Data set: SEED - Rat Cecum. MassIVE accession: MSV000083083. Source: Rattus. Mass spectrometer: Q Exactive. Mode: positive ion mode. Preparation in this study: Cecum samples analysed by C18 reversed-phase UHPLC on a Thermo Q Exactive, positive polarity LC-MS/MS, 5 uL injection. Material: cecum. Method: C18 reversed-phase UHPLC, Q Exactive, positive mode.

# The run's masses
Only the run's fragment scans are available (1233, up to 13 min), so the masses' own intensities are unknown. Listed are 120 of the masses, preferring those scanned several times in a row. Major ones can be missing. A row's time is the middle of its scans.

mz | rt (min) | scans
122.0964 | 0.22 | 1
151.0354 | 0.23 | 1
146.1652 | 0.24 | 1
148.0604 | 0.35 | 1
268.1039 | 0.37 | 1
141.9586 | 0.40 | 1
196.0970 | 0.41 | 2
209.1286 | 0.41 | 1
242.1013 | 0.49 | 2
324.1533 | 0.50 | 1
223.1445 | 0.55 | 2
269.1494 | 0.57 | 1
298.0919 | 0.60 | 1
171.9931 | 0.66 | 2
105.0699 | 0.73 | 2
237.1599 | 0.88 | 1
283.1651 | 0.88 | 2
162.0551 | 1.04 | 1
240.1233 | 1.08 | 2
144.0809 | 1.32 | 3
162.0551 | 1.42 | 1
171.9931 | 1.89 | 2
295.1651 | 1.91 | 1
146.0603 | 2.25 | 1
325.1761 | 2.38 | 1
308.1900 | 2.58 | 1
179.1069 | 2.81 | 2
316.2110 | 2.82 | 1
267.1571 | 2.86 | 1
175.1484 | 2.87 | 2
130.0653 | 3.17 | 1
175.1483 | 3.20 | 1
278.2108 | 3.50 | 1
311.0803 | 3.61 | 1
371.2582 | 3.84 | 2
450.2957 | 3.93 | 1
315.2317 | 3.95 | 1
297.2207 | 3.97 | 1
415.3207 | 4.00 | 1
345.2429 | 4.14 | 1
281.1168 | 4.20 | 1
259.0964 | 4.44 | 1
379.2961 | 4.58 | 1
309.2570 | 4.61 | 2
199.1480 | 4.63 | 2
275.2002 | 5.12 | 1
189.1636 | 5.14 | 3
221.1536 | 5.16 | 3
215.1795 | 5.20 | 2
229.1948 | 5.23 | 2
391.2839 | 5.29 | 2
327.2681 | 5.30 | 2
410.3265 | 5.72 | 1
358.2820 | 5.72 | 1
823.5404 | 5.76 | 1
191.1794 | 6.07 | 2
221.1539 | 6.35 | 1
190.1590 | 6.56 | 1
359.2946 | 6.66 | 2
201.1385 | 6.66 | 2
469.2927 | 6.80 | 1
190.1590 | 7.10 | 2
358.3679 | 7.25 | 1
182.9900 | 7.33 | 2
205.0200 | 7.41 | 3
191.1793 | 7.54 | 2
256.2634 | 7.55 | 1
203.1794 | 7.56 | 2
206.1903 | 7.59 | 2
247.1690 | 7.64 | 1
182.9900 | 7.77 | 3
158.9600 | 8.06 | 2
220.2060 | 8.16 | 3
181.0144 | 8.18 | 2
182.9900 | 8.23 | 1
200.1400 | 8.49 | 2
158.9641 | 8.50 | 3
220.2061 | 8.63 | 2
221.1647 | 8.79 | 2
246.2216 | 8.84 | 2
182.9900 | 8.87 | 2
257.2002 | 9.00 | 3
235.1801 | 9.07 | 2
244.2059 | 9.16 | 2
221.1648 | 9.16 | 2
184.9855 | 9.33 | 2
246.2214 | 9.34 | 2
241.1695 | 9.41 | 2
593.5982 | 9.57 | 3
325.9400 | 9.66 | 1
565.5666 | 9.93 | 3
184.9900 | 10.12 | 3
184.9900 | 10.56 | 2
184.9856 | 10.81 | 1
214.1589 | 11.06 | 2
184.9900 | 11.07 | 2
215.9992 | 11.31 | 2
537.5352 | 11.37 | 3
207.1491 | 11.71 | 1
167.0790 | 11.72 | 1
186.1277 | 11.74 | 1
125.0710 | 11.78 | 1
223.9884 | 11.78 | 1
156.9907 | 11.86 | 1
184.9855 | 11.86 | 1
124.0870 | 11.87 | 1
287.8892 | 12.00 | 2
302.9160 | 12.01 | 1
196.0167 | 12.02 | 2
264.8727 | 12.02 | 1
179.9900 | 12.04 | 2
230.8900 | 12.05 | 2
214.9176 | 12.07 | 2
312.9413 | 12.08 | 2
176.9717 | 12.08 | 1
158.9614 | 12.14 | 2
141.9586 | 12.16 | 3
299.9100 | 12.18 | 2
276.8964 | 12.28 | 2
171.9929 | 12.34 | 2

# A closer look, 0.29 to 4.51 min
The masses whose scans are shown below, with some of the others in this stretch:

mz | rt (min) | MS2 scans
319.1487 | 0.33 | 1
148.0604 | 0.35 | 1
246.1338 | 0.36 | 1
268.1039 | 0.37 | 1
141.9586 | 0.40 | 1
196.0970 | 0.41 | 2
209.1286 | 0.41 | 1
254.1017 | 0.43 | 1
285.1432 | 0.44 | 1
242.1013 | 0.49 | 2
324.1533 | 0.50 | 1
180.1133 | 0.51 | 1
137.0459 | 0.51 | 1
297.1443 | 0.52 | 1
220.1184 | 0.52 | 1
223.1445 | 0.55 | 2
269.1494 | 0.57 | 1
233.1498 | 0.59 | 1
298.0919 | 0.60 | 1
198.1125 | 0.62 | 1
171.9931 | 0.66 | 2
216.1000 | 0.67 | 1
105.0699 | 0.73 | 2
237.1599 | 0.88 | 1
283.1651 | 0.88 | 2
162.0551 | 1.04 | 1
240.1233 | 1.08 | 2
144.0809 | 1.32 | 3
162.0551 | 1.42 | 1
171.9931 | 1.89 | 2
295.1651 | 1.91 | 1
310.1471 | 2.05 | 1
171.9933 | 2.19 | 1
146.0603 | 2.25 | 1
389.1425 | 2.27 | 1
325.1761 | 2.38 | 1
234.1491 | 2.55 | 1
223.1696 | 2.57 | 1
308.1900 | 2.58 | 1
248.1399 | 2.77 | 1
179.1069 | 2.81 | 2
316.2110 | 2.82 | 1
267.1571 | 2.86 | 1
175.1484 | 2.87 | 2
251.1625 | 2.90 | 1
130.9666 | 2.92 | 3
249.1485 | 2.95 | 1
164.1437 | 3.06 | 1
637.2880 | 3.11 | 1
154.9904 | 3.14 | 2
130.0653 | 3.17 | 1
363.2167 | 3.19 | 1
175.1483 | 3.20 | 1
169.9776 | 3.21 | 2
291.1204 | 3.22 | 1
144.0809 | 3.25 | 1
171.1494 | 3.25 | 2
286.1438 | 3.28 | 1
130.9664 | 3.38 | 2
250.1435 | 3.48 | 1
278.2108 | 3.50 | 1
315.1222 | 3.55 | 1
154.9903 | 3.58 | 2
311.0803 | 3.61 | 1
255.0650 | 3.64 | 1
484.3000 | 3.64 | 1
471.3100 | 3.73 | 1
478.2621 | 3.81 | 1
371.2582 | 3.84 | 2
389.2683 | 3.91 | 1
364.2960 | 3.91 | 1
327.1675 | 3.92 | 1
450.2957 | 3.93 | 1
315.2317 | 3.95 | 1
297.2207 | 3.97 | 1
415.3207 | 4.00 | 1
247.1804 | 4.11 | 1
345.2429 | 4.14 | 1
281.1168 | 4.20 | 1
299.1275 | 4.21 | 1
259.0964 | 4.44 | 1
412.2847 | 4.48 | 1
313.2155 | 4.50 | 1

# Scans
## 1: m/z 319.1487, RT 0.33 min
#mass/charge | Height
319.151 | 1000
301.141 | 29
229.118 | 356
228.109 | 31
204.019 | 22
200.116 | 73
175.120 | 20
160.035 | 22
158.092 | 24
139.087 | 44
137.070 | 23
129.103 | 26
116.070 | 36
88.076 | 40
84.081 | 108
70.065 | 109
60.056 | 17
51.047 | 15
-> Losses from the precursor: C8H13NO5 to 116.070. Low-mass fragments fit 158.092 C6H12N3O2+, 139.087 C7H11N2O+, 129.103 C6H13N2O+, 116.070 C5H10NO2+, 88.076 C4H10NO+, 84.081 C5H10N+, 70.065 C4H8N+. Formula candidates: C13H23N2O7+ 0.47. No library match.

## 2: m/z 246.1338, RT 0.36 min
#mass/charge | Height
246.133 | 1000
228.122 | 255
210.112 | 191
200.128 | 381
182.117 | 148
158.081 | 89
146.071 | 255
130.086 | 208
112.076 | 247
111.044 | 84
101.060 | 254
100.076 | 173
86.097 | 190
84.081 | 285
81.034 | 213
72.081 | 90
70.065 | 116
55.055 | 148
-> C11H20NO5+; most likely C11H19NO5 as [M+H]+. No structure assigned. (p = 0.82).
Peak formulas, by exact mass:
246.133 precursor
228.122 C11H18NO4+ (H2O lost)
210.112 C11H16NO3+ (2 H2O lost)
200.128 C10H18NO3+ (CH2O2 lost)
182.117 C10H16NO2+ (CH2O2 + H2O lost)
158.081 C7H12NO3+ (C4H8O2 lost)
130.086 C6H12NO2+
112.076 C6H10NO+
111.044 C6H7O2+
101.060 C5H9O2+
100.076 C5H10NO+
86.097 C5H12N+
84.081 C5H10N+
81.034 C5H5O+
72.081 C4H10N+
70.065 C4H8N+
55.055 C4H7+

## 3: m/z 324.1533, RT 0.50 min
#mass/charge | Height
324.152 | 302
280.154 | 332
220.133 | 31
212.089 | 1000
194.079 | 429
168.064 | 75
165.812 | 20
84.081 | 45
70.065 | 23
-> C13H23N3NaO5+; most likely C13H23N3O5 as [M+Na]+. No structure assigned. Another ion of the same compound would help confirm this. (p = 0.86).
Peak formulas, by exact mass:
324.152 precursor
212.089 C8H15NNaO4+
194.079 C8H13NNaO3+
168.064 C6H11NNaO3+
84.081 C5H10N+

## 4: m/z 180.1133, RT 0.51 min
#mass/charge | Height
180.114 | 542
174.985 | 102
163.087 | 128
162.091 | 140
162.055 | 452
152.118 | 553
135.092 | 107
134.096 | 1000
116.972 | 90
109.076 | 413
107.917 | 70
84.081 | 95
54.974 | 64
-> C9H14N3O+; most likely C9H13N3O as [M+H]+. No structure assigned.

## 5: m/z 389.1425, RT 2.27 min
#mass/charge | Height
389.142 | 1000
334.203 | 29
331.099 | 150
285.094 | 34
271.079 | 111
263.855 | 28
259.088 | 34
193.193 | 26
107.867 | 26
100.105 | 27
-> Formula candidates: C15H26NaO10+ 0.10. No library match.

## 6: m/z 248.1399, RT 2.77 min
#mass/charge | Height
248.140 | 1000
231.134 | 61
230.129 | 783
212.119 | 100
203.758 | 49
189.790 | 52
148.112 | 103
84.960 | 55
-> C13H18N3O2+; most likely C13H17N3O2 as [M+H]+. No structure assigned. (p = 0.71).
Peak formulas, by exact mass:
248.140 precursor
230.129 C13H16N3O+ (H2O lost)
212.119 C13H14N3+ (2 H2O lost)
148.112 C10H14N+
Possible structures for C13H17N3O2 [M+H]+ (probability):
OC12ONC(c3ccccn3)C1N1CCC2CC1 (6%)
5-[(3-cyano-4,6-dimethyl-2-pyridinyl)amino]pentanoic acid, Cc1cc(C)c(C#N)c(NCCCCC(=O)O)n1 (4%)
not listed (90%)

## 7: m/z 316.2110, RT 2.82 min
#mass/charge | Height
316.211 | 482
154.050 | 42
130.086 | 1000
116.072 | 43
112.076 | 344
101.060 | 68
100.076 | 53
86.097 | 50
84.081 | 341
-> C16H30NO5+; most likely C16H29NO5 as [M+H]+. No structure assigned. (p = 0.72).
Peak formulas, by exact mass:
316.211 precursor
154.050 C7H8NO3+
130.086 C6H12NO2+
116.072 C5H10NO2+
112.076 C6H10NO+
101.060 C5H9O2+
100.076 C5H10NO+
86.097 C5H12N+
84.081 C5H10N+

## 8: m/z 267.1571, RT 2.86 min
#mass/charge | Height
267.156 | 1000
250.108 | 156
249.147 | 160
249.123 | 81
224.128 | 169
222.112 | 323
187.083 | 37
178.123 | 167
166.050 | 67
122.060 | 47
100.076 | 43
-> Tentative composition C13H24NaO4+.

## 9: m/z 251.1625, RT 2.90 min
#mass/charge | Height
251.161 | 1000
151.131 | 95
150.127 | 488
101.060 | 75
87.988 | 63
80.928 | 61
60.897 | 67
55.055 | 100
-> Low-mass fragments fit 101.060 C5H9O2+, 55.055 C4H7+. Formula: undetermined. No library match.

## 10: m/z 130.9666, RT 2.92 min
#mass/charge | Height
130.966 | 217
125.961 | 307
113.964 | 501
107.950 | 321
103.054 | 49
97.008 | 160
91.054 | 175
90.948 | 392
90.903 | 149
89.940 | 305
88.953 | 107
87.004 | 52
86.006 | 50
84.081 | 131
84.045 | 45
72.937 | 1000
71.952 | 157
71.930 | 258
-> Reads as inorganic or metal-containing ion. (p = 0.80)

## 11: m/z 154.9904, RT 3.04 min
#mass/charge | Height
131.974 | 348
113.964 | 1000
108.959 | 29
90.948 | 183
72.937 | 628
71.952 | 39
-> Reads as inorganic or metal-containing ion. (p = 0.80)

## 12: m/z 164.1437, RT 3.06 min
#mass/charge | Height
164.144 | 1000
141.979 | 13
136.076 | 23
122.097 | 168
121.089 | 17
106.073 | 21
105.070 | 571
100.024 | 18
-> C11H18N+; most likely C11H17N as [M+H]+. No structure assigned. (p = 0.98).
Peak formulas, by exact mass:
164.144 precursor
122.097 C8H12N+ (C3H6 lost)
105.070 C8H9+ (C3H9N lost)
Possible structures for C11H17N [M+H]+ (probability):
N-(2-phenylethyl)propan-2-amine, CC(C)NCCc1ccccc1 (21%)
not listed (79%)

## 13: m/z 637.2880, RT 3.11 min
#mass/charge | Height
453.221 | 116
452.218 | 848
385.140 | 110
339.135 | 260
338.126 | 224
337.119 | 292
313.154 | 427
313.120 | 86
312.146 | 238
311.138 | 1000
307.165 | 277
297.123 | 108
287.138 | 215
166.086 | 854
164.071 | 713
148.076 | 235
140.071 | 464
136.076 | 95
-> Tentative composition C33H41N4O9+. (p = 0.74).
Peak formulas, by exact mass:
452.218 C25H30N3O5+
385.140 C20H21N2O6+
339.135 C19H19N2O4+
338.126 C19H18N2O4+•
337.119 C19H17N2O4+
313.154 C18H21N2O3+
312.146 C18H20N2O3+•
311.138 C18H19N2O3+
307.165 C16H23N2O4+
297.123 C17H17N2O3+
287.138 C16H19N2O3+
166.086 C9H12NO2+
164.071 C9H10NO2+
148.076 C9H10NO+
140.071 C7H10NO2+
136.076 C8H10NO+

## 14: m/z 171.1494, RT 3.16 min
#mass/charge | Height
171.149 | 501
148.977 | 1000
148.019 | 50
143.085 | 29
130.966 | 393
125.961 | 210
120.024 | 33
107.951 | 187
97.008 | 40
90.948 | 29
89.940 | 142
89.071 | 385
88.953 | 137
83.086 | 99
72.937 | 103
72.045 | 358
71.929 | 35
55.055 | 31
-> Tentative composition C9H19N2O+. Much of the strong signal is not assigned to this ion.

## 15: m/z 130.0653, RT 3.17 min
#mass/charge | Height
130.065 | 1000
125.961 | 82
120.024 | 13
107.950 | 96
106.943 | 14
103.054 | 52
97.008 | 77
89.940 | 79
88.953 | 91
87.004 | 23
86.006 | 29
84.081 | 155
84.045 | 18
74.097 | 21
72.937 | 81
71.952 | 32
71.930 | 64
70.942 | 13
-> Tentative composition C9H8N+. Another ion of the same compound would help confirm this.

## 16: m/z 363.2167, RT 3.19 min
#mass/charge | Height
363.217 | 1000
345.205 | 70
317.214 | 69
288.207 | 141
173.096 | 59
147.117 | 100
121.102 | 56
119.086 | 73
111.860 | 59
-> Ion formula C21H31O5+; adduct and structure open. (p = 0.99).
Peak formulas, by exact mass:
363.217 precursor
345.205 C21H29O4+ (H2O lost)
173.096 C12H13O+
147.117 C11H15+
121.102 C9H13+
119.086 C9H11+
Possible structures for C21H30O5 [M+H]+ (probability):
C=C(C)C1CC2(O)C(CC3C(=O)C(C(=O)CC(C)C)=C(O)C32O)C1(C)C (16%)
CCC(C)C(=O)C1=C(O)C(O)(C(=O)CC=C(C)C)C(CC=C(C)C)C1=O (15%)
CCC(C)C(=O)C1=C(O)C(O)(C(=O)C=CC(C)C)C(CC=C(C)C)C1=O (12%)
C=C1CCC2C(C)(C(=O)O)CCCC2(C)C1CCC1=CC(OC)OC1=O (10%)
not listed (47%)

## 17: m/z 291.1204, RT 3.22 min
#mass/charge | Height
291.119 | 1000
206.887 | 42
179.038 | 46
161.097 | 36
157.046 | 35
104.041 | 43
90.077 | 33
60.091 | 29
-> Tentative composition C14H20NaO5+. This scan alone may not settle the call.

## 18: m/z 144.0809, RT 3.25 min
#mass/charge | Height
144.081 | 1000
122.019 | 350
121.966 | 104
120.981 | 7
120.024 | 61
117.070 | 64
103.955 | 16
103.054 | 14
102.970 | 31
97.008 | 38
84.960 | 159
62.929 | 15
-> Ion formula C10H10N+; adduct and structure open. Possibly formed in the source.

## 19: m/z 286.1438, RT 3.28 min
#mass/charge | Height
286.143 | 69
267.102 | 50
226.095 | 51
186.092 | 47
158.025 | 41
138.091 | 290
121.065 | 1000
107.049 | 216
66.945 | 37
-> [M+H]+ of C17H19NO3, probably 3-(4-hydroxyphenyl)-N-[2-(4-hydroxyphenyl)ethyl]propanamide, O=C(CCc1ccc(O)cc1)NCCc1ccc(O)cc1. (p = 0.72). Class: Phenols.
Peak formulas, by exact mass:
286.143 precursor
186.092 C12H12NO+
138.091 C8H12NO+ from *NCCc1ccc(O)cc1
121.065 C8H9O+ from *CCc1ccc(O)cc1
107.049 C7H7O+ hydroxybenzyl
Possible structures for C17H19NO3 [M+H]+ (probability):
3-(4-hydroxyphenyl)-N-[2-(4-hydroxyphenyl)ethyl]propanamide, O=C(CCc1ccc(O)cc1)NCCc1ccc(O)cc1 (72%)
not listed (28%)

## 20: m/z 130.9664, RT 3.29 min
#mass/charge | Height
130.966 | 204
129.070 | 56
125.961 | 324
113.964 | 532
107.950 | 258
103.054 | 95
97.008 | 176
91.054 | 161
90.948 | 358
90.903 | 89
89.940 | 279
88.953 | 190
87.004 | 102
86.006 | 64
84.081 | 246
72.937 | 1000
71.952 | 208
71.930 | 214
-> Reads as inorganic or metal-containing ion. (p = 0.80)

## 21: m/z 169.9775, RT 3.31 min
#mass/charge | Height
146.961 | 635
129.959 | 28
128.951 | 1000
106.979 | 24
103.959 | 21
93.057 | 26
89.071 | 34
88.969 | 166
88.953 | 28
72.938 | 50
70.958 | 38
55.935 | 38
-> Reads as inorganic or metal-containing ion. (p = 0.80)

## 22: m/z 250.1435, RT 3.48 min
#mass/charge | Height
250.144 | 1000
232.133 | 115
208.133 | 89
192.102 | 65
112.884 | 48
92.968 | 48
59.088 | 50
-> Ion formula C14H20NO3+; adduct and structure open. (p = 0.96).
Peak formulas, by exact mass:
250.144 precursor
232.133 C14H18NO2+ (H2O lost)
208.133 C12H18NO2+ (C2H2O lost)
192.102 C11H14NO2+ (C3H6O lost)

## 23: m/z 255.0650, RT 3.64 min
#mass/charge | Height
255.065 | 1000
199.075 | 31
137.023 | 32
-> [M+H]+ of C15H10O4; probably Daidzein, O=c1c(-c2ccc(O)cc2)coc2cc(O)ccc12 or a near isomer. (p = 0.75).
Peak formulas, by exact mass:
255.065 precursor
199.075 C13H11O2+ (C2O2 lost)
137.023 C7H5O3+
Possible structures for C15H10O4 [M+H]+ (probability):
Daidzein, O=c1c(-c2ccc(O)cc2)coc2cc(O)ccc12 (15%)
Hispidol, O=C1C(=Cc2ccc(O)cc2)Oc2cc(O)ccc21 (5%)
not listed (80%)

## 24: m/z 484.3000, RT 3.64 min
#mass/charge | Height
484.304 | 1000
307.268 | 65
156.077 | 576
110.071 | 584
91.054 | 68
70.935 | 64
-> Tentative composition C24H42N3O7+. This scan alone may not settle the call. (p = 0.72).
Peak formulas, by exact mass:
484.304 precursor
156.077 C6H10N3O2+
110.071 C5H8N3+
91.054 C7H7+

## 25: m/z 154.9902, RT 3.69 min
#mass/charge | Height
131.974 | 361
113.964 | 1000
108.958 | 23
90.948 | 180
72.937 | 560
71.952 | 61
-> Reads as inorganic or metal-containing ion. (p = 0.80)

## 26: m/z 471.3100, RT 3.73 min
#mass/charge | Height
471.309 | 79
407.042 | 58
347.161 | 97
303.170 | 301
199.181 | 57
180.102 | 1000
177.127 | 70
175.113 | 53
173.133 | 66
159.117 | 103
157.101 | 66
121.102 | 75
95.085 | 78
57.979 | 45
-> Low-mass fragments fit 159.117 C12H15+, 157.101 C12H13+, 121.102 C9H13+, 95.085 C7H11+. Formula: undetermined. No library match.

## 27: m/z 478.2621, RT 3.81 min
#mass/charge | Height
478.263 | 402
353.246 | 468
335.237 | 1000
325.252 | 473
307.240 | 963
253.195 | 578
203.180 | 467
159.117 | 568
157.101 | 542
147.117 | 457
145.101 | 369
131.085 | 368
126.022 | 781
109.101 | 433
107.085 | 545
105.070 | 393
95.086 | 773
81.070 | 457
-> Ion formula C26H40NO5S+; adduct and structure open. (p = 1.00). Class: Steroids and steroid derivatives.
Peak formulas, by exact mass:
478.263 precursor
353.246 C24H33O2+
335.237 C24H31O+
325.252 C23H33O+
253.195 C19H25+
203.180 C15H23+
159.117 C12H15+
157.101 C12H13+
147.117 C11H15+
145.101 C11H13+
131.085 C10H11+
126.022 C2H8NO3S+
109.101 C8H13+
107.085 C8H11+
105.070 C8H9+
95.086 C7H11+
81.070 C6H9+

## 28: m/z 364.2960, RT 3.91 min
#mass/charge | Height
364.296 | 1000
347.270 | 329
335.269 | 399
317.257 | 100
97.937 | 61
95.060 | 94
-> Ion formula C21H38N3O2+; adduct and structure open. (p = 0.99).
Peak formulas, by exact mass:
364.296 precursor
347.270 C21H35N2O2+ (NH3 lost)
335.269 C20H35N2O2+ (CH3N lost)
95.060 C5H7N2+

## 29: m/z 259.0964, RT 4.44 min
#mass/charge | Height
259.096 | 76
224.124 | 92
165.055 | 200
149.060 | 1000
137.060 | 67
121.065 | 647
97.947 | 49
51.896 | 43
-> Ion formula C15H15O4+; adduct and structure open. (p = 1.00). Class: Stilbenes.
Peak formulas, by exact mass:
259.096 precursor
165.055 C9H9O3+ (C6H6O lost)
149.060 C9H9O2+
137.060 C8H9O2+
121.065 C8H9O+

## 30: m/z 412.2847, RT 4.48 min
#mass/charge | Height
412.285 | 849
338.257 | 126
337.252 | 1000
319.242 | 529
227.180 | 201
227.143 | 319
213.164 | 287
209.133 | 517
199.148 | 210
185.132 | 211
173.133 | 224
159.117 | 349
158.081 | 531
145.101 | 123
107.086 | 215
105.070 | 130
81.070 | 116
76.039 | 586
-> Ion formula C26H38NO3+; adduct and structure open. (p = 0.99). Class: Steroids and steroid derivatives.
Peak formulas, by exact mass:
412.285 precursor
337.252 C24H33O+ (C2H5NO2 lost)
319.242 C24H31+ (C2H7NO3 lost)
227.180 C17H23+
227.143 C16H19O+
213.164 C16H21+
209.133 C16H17+
199.148 C15H19+
185.132 C14H17+
173.133 C13H17+
159.117 C12H15+
158.081 C7H12NO3+
145.101 C11H13+
107.086 C8H11+
105.070 C8H9+
81.070 C6H9+
76.039 C2H6NO2+

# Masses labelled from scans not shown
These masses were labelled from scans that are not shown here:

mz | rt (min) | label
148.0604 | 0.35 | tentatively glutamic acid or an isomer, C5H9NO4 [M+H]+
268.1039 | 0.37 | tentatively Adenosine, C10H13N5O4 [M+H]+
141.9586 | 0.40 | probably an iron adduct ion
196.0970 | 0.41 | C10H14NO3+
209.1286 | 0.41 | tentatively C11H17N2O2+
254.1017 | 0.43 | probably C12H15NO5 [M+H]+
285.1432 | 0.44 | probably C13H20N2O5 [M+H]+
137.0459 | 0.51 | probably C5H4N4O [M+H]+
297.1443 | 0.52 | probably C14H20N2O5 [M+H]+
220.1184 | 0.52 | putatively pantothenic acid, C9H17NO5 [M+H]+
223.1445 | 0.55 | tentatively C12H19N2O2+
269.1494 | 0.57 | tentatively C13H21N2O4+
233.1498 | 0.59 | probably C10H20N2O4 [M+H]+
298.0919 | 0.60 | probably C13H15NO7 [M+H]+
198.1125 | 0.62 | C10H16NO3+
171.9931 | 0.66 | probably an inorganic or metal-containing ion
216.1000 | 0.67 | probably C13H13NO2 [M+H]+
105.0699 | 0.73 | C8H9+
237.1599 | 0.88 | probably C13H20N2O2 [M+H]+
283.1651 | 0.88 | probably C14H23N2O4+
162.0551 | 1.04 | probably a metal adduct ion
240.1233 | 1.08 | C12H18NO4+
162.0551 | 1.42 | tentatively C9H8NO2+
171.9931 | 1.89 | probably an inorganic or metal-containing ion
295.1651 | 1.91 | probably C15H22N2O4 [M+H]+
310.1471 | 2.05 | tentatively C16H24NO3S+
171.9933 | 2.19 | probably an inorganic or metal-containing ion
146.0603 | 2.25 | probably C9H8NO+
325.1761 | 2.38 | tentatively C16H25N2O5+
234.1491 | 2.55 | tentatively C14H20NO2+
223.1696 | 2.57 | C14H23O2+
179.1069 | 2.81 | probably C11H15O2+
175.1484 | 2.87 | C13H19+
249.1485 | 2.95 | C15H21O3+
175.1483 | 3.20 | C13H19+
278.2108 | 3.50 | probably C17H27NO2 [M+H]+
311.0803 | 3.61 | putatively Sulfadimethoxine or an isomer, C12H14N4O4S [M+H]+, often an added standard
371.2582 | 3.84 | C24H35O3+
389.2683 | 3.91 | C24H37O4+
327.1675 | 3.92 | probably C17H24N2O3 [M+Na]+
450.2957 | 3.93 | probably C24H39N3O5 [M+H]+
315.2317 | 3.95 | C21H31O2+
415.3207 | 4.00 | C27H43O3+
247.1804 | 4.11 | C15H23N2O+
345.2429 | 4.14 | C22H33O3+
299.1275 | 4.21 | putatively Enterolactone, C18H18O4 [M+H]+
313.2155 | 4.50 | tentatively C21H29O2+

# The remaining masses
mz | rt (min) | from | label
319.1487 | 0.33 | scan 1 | unknown
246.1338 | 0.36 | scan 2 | probably C11H19NO5 [M+H]+
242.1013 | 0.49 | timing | probably [M+Na]+ of the molecule that gives 220.1184 (putatively pantothenic acid)
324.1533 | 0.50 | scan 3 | probably C13H23N3O5 [M+Na]+
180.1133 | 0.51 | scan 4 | probably C9H13N3O [M+H]+
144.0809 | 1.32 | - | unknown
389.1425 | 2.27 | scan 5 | unknown
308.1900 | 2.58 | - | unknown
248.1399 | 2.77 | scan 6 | probably C13H17N3O2 [M+H]+
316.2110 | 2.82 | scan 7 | probably C16H29NO5 [M+H]+
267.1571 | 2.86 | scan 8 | tentatively C13H24NaO4+
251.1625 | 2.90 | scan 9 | unknown
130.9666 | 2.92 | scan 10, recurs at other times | probably an inorganic or metal-containing ion (perhaps background, or a peak's tail)
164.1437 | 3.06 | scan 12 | probably C11H17N [M+H]+
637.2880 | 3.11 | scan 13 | tentatively C33H41N4O9+
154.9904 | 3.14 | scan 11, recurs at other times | probably an inorganic or metal-containing ion (perhaps background, or a peak's tail)
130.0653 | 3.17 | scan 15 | tentatively C9H8N+
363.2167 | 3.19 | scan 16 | C21H31O5+
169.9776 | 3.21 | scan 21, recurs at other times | probably an inorganic or metal-containing ion (perhaps background, or a peak's tail)
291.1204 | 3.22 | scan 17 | tentatively C14H20NaO5+
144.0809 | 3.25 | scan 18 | probably C10H10N+
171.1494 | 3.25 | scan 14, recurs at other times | tentatively C9H19N2O+ (the spectrum may be mixed) (perhaps background, or a peak's tail)
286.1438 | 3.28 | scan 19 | likely 3-(4-hydroxyphenyl)-N-[2-(4-hydroxyphenyl)ethyl]propanamide, C17H19NO3 [M+H]+
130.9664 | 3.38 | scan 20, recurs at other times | probably an inorganic or metal-containing ion (perhaps background, or a peak's tail)
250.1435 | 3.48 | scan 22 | C14H20NO3+
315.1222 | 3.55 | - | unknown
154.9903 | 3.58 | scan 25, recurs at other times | probably an inorganic or metal-containing ion (perhaps background, or a peak's tail)
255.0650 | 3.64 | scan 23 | likely Daidzein or an isomer, C15H10O4 [M+H]+
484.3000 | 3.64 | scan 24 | tentatively C24H42N3O7+
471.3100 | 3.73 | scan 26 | unknown
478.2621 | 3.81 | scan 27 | C26H40NO5S+
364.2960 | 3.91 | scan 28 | C21H38N3O2+
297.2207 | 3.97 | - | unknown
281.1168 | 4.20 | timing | probably [M+H-H2O]+ of the molecule that gives 299.1275 (putatively Enterolactone)
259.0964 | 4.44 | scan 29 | C15H15O4+
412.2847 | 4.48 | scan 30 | C26H38NO3+

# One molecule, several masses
- At 0.52 min, 2 masses probably come from one molecule, putatively pantothenic acid (C9H17NO5): 220.1184 [M+H]+ and 242.1013 [M+Na]+.
- At 4.21 min, 2 masses probably come from one molecule, putatively Enterolactone (C18H18O4): 299.1275 [M+H]+ and 281.1168 [M+H-H2O]+.